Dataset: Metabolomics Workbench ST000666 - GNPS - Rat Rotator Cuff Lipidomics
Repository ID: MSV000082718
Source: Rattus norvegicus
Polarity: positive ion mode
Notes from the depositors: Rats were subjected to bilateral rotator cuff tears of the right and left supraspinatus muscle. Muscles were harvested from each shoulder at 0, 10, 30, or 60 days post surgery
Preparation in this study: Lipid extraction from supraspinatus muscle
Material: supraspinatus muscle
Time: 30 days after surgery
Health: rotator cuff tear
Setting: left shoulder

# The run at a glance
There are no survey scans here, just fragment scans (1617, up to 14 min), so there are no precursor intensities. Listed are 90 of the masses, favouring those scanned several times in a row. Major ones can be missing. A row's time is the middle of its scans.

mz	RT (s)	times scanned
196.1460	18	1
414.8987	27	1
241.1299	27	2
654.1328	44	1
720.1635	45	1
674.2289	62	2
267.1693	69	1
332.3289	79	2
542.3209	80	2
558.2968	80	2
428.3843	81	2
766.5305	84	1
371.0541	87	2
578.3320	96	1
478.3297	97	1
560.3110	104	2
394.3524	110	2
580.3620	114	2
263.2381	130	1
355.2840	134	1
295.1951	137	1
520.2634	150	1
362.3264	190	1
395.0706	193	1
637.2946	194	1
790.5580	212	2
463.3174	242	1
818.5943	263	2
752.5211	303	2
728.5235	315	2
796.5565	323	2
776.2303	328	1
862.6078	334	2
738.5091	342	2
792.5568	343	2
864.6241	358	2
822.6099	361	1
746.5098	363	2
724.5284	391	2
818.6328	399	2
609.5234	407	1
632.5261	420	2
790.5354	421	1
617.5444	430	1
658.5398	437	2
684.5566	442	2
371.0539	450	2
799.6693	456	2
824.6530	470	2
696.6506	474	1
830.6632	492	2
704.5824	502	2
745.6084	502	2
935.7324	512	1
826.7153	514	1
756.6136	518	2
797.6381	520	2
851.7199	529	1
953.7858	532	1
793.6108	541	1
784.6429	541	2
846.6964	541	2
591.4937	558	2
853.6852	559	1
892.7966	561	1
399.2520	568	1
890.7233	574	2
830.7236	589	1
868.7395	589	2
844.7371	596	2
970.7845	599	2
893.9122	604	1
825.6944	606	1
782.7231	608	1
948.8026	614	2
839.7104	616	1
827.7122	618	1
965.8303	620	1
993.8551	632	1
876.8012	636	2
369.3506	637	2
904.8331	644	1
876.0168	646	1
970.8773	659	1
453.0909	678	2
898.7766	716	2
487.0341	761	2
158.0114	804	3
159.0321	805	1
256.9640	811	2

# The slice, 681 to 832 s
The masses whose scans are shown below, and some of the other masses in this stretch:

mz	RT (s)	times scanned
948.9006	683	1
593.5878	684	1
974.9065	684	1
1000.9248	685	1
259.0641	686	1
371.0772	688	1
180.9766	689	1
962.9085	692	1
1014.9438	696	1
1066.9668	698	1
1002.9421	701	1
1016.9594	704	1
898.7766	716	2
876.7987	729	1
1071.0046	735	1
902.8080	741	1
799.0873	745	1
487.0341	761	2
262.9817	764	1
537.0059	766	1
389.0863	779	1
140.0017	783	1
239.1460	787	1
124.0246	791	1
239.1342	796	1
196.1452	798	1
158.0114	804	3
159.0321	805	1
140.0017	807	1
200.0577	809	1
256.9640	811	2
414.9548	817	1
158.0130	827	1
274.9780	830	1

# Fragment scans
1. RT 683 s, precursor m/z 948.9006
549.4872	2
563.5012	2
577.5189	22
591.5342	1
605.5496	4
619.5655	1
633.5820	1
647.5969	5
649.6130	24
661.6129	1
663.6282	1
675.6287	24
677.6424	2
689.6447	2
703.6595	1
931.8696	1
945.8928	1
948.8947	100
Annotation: Level 3: TG 57:1 | C60H114O6 | [M+NH4]+.
Peak assignments: 549.4872 C35H65O4+; 563.5012 C36H67O4+; 577.5189 C37H69O4+; 591.5342 C38H71O4+; 605.5496 C39H73O4+; 647.5969 C42H79O4+; 649.6130 C42H81O4+; 661.6129 C43H81O4+; 675.6287 C44H83O4+; 677.6424 C44H85O4+; 689.6447 C45H85O4+; 948.8947 C60H118NO6+ precursor

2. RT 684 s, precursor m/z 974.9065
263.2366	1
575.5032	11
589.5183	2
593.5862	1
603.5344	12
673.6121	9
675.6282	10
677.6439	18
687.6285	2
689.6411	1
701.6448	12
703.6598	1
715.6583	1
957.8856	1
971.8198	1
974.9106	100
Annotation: Lipid: TG 59:2 (C62H116O6, [M+NH4]+). Only the total of carbons and double bonds is known.
Peak assignments: 575.5032 C37H67O4+; 589.5183 C38H69O4+; 593.5862 C39H77O3+; 603.5344 C39H71O4+; 673.6121 C44H81O4+; 675.6282 C44H83O4+; 677.6439 C44H85O4+; 687.6285 C45H83O4+; 701.6448 C46H85O4+; 703.6598 C46H87O4+; 957.8856 C62H117O6+ (NH3 lost); 974.9106 C62H120NO6+ precursor

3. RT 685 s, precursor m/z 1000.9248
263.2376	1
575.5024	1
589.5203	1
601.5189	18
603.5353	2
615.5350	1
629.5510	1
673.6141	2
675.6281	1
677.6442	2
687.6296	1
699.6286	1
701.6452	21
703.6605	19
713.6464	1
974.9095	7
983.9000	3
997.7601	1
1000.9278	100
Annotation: The ion is C64H122NO6+. Class: Glycerolipids.
Peak assignments: 575.5024 C37H67O4+; 589.5203 C38H69O4+; 601.5189 C39H69O4+; 603.5353 C39H71O4+; 629.5510 C41H73O4+; 673.6141 C44H81O4+; 675.6281 C44H83O4+; 677.6442 C44H85O4+; 687.6296 C45H83O4+; 701.6452 C46H85O4+; 703.6605 C46H87O4+; 974.9095 C62H120NO6+ (C2H2 lost); 983.9000 C64H119O6+ (NH3 lost); 1000.9278 C64H122NO6+ precursor

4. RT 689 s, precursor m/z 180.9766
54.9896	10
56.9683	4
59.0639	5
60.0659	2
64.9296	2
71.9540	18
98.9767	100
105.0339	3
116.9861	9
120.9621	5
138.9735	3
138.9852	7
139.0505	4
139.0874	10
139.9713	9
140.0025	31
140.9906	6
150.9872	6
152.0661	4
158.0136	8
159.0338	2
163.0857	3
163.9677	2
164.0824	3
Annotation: Reads as inorganic or metal-containing ion.

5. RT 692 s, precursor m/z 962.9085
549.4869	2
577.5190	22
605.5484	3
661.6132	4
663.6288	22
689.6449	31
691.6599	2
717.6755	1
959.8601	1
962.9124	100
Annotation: Level 3: TG 58:1 | C61H116O6 | [M+NH4]+.
Peak assignments: 549.4869 C35H65O4+; 577.5190 C37H69O4+; 605.5484 C39H73O4+; 661.6132 C43H81O4+; 663.6288 C43H83O4+; 689.6449 C45H85O4+; 691.6599 C45H87O4+; 962.9124 C61H120NO6+ precursor

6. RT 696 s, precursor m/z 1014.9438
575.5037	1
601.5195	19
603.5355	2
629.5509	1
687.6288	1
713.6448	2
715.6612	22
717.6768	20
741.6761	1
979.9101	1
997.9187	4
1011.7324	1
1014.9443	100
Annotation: Lipid: TG 62:3 (C65H120O6, [M+NH4]+).
Peak assignments: 601.5195 C39H69O4+; 603.5355 C39H71O4+; 629.5509 C41H73O4+; 687.6288 C45H83O4+; 713.6448 C47H85O4+; 715.6612 C47H87O4+; 717.6768 C47H89O4+; 741.6761 C49H89O4+; 997.9187 C65H121O6+ (NH3 lost); 1014.9443 C65H124NO6+ precursor

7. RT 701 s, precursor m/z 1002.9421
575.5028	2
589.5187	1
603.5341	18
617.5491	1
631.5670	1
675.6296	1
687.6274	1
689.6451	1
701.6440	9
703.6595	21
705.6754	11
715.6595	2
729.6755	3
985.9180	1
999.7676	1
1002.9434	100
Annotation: triacylglycerol; TG 61:2; C64H120O6; [M+NH4]+. Only the total of carbons and double bonds is known.
Peak assignments: 575.5028 C37H67O4+; 589.5187 C38H69O4+; 603.5341 C39H71O4+; 617.5491 C40H73O4+; 631.5670 C41H75O4+; 687.6274 C45H83O4+; 701.6440 C46H85O4+; 703.6595 C46H87O4+; 705.6754 C46H89O4+; 715.6595 C47H87O4+; 729.6755 C48H89O4+; 985.9180 C64H121O6+ (NH3 lost); 1002.9434 C64H124NO6+ precursor

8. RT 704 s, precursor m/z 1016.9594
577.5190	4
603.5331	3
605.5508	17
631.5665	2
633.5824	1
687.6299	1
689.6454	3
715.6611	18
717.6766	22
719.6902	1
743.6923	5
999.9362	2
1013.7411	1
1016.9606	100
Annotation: Level 3: TG 62:2 | C65H122O6 | [M+NH4]+.
Peak assignments: 577.5190 C37H69O4+; 603.5331 C39H71O4+; 605.5508 C39H73O4+; 631.5665 C41H75O4+; 633.5824 C41H77O4+; 687.6299 C45H83O4+; 689.6454 C45H85O4+; 715.6611 C47H87O4+; 717.6766 C47H89O4+; 743.6923 C49H91O4+; 999.9362 C65H123O6+ (NH3 lost); 1016.9606 C65H126NO6+ precursor

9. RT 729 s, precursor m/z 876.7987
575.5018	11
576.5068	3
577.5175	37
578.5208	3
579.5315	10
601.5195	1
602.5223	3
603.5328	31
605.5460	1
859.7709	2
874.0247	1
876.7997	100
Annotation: [M+NH4]+ of TG 52:2, C55H102O6 (rule-based lipid annotation). Only the total of carbons and double bonds is known.
Peak assignments: 575.5018 C37H67O4+; 577.5175 C37H69O4+; 579.5315 C37H71O4+; 603.5328 C39H71O4+; 859.7709 C55H103O6+ (NH3 lost); 876.7997 C55H106NO6+ precursor

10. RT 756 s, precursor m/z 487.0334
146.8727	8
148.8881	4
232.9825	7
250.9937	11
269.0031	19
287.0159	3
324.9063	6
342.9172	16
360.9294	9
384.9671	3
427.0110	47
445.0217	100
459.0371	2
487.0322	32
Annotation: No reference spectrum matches. Formula: undetermined. Mass differences fit C2H2O to 445.0217, C2H4O2 to 427.0110.

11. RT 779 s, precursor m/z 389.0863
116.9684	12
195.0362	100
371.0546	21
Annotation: [M+H]+ of C18H14F2N4O2S, probably CCOc1ccc2nc(NC(=O)c3ccc4nc(C(F)F)[nH]c4c3)sc2c1.
Peak assignments: 116.9684 C3FNOS+•; 371.0546 C18H11F2N3O2S+•
Ranked candidates for C18H14F2N4O2S [M+H]+: 74% CCOc1ccc2nc(NC(=O)c3ccc4nc(C(F)F)[nH]c4c3)sc2c1; 26% something else

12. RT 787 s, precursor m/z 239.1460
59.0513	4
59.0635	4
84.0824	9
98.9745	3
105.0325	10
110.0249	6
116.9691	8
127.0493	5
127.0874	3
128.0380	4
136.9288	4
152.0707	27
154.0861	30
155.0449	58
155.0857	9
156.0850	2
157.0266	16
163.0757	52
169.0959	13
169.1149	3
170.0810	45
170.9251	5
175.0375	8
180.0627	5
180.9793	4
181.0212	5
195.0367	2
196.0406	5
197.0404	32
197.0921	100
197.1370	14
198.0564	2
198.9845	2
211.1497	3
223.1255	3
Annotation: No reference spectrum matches. Formula: undetermined.

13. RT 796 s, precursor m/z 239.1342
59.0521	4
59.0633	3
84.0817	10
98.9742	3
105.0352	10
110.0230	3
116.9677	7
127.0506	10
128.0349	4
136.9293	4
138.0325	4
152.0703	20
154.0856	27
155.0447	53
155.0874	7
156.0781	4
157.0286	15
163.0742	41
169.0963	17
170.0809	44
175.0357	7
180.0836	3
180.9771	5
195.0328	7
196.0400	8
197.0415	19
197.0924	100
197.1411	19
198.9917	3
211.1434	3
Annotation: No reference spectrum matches. Formula: undetermined. Small ions: 84.0817 C5H10N+.

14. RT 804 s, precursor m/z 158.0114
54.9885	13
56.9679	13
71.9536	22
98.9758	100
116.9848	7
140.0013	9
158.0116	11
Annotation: Reads as inorganic or metal-containing ion.

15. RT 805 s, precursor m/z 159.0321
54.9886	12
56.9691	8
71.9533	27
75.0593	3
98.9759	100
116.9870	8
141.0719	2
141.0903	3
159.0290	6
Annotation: Reads as inorganic or metal-containing ion.

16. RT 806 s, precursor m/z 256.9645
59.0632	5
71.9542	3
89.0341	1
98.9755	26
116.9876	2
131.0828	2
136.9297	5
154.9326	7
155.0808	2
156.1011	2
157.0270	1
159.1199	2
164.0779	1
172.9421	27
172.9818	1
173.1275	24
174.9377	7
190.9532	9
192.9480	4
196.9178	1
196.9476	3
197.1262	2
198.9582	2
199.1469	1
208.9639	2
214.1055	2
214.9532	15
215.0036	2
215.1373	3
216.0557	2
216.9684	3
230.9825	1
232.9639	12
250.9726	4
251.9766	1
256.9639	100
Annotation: Reads as inorganic or metal-containing ion.

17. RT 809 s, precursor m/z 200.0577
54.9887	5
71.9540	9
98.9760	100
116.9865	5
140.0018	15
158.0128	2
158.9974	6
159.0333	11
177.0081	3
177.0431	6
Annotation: Likely calcium adduct ion: CaC7H14NO3+.

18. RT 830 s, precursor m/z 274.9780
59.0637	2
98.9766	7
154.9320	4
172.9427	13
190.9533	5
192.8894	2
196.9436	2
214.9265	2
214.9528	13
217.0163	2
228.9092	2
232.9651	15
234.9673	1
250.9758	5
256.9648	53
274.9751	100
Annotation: Reads as inorganic or metal-containing ion.

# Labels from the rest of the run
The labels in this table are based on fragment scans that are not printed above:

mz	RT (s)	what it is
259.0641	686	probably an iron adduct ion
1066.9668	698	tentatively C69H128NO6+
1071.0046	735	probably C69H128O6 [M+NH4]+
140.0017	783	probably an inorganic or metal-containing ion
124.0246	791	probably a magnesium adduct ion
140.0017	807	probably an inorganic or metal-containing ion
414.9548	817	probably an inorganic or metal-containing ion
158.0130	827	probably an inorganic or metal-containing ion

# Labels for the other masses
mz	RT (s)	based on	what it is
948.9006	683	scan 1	TG 57:1, C60H114O6 [M+NH4]+
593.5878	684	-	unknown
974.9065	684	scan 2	TG 59:2, C62H116O6 [M+NH4]+
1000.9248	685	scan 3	C64H122NO6+
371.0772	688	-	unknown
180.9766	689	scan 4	probably an inorganic or metal-containing ion
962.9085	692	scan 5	TG 58:1, C61H116O6 [M+NH4]+
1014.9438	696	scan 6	TG 62:3, C65H120O6 [M+NH4]+
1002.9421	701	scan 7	TG 61:2, C64H120O6 [M+NH4]+
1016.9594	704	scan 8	TG 62:2, C65H122O6 [M+NH4]+
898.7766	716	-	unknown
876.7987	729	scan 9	TG 52:2, C55H102O6 [M+NH4]+
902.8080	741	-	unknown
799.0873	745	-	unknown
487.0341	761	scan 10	unknown
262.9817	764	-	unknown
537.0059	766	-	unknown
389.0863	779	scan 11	likely CCOc1ccc2nc(NC(=O)c3ccc4nc(C(F)F)[nH]c4c3)sc2c1, C18H14F2N4O2S [M+H]+
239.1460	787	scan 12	unknown
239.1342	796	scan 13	unknown
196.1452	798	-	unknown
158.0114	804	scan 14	probably an inorganic or metal-containing ion
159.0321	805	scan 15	probably an inorganic or metal-containing ion
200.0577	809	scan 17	probably a calcium adduct ion
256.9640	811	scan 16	probably an inorganic or metal-containing ion
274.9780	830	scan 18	probably an inorganic or metal-containing ion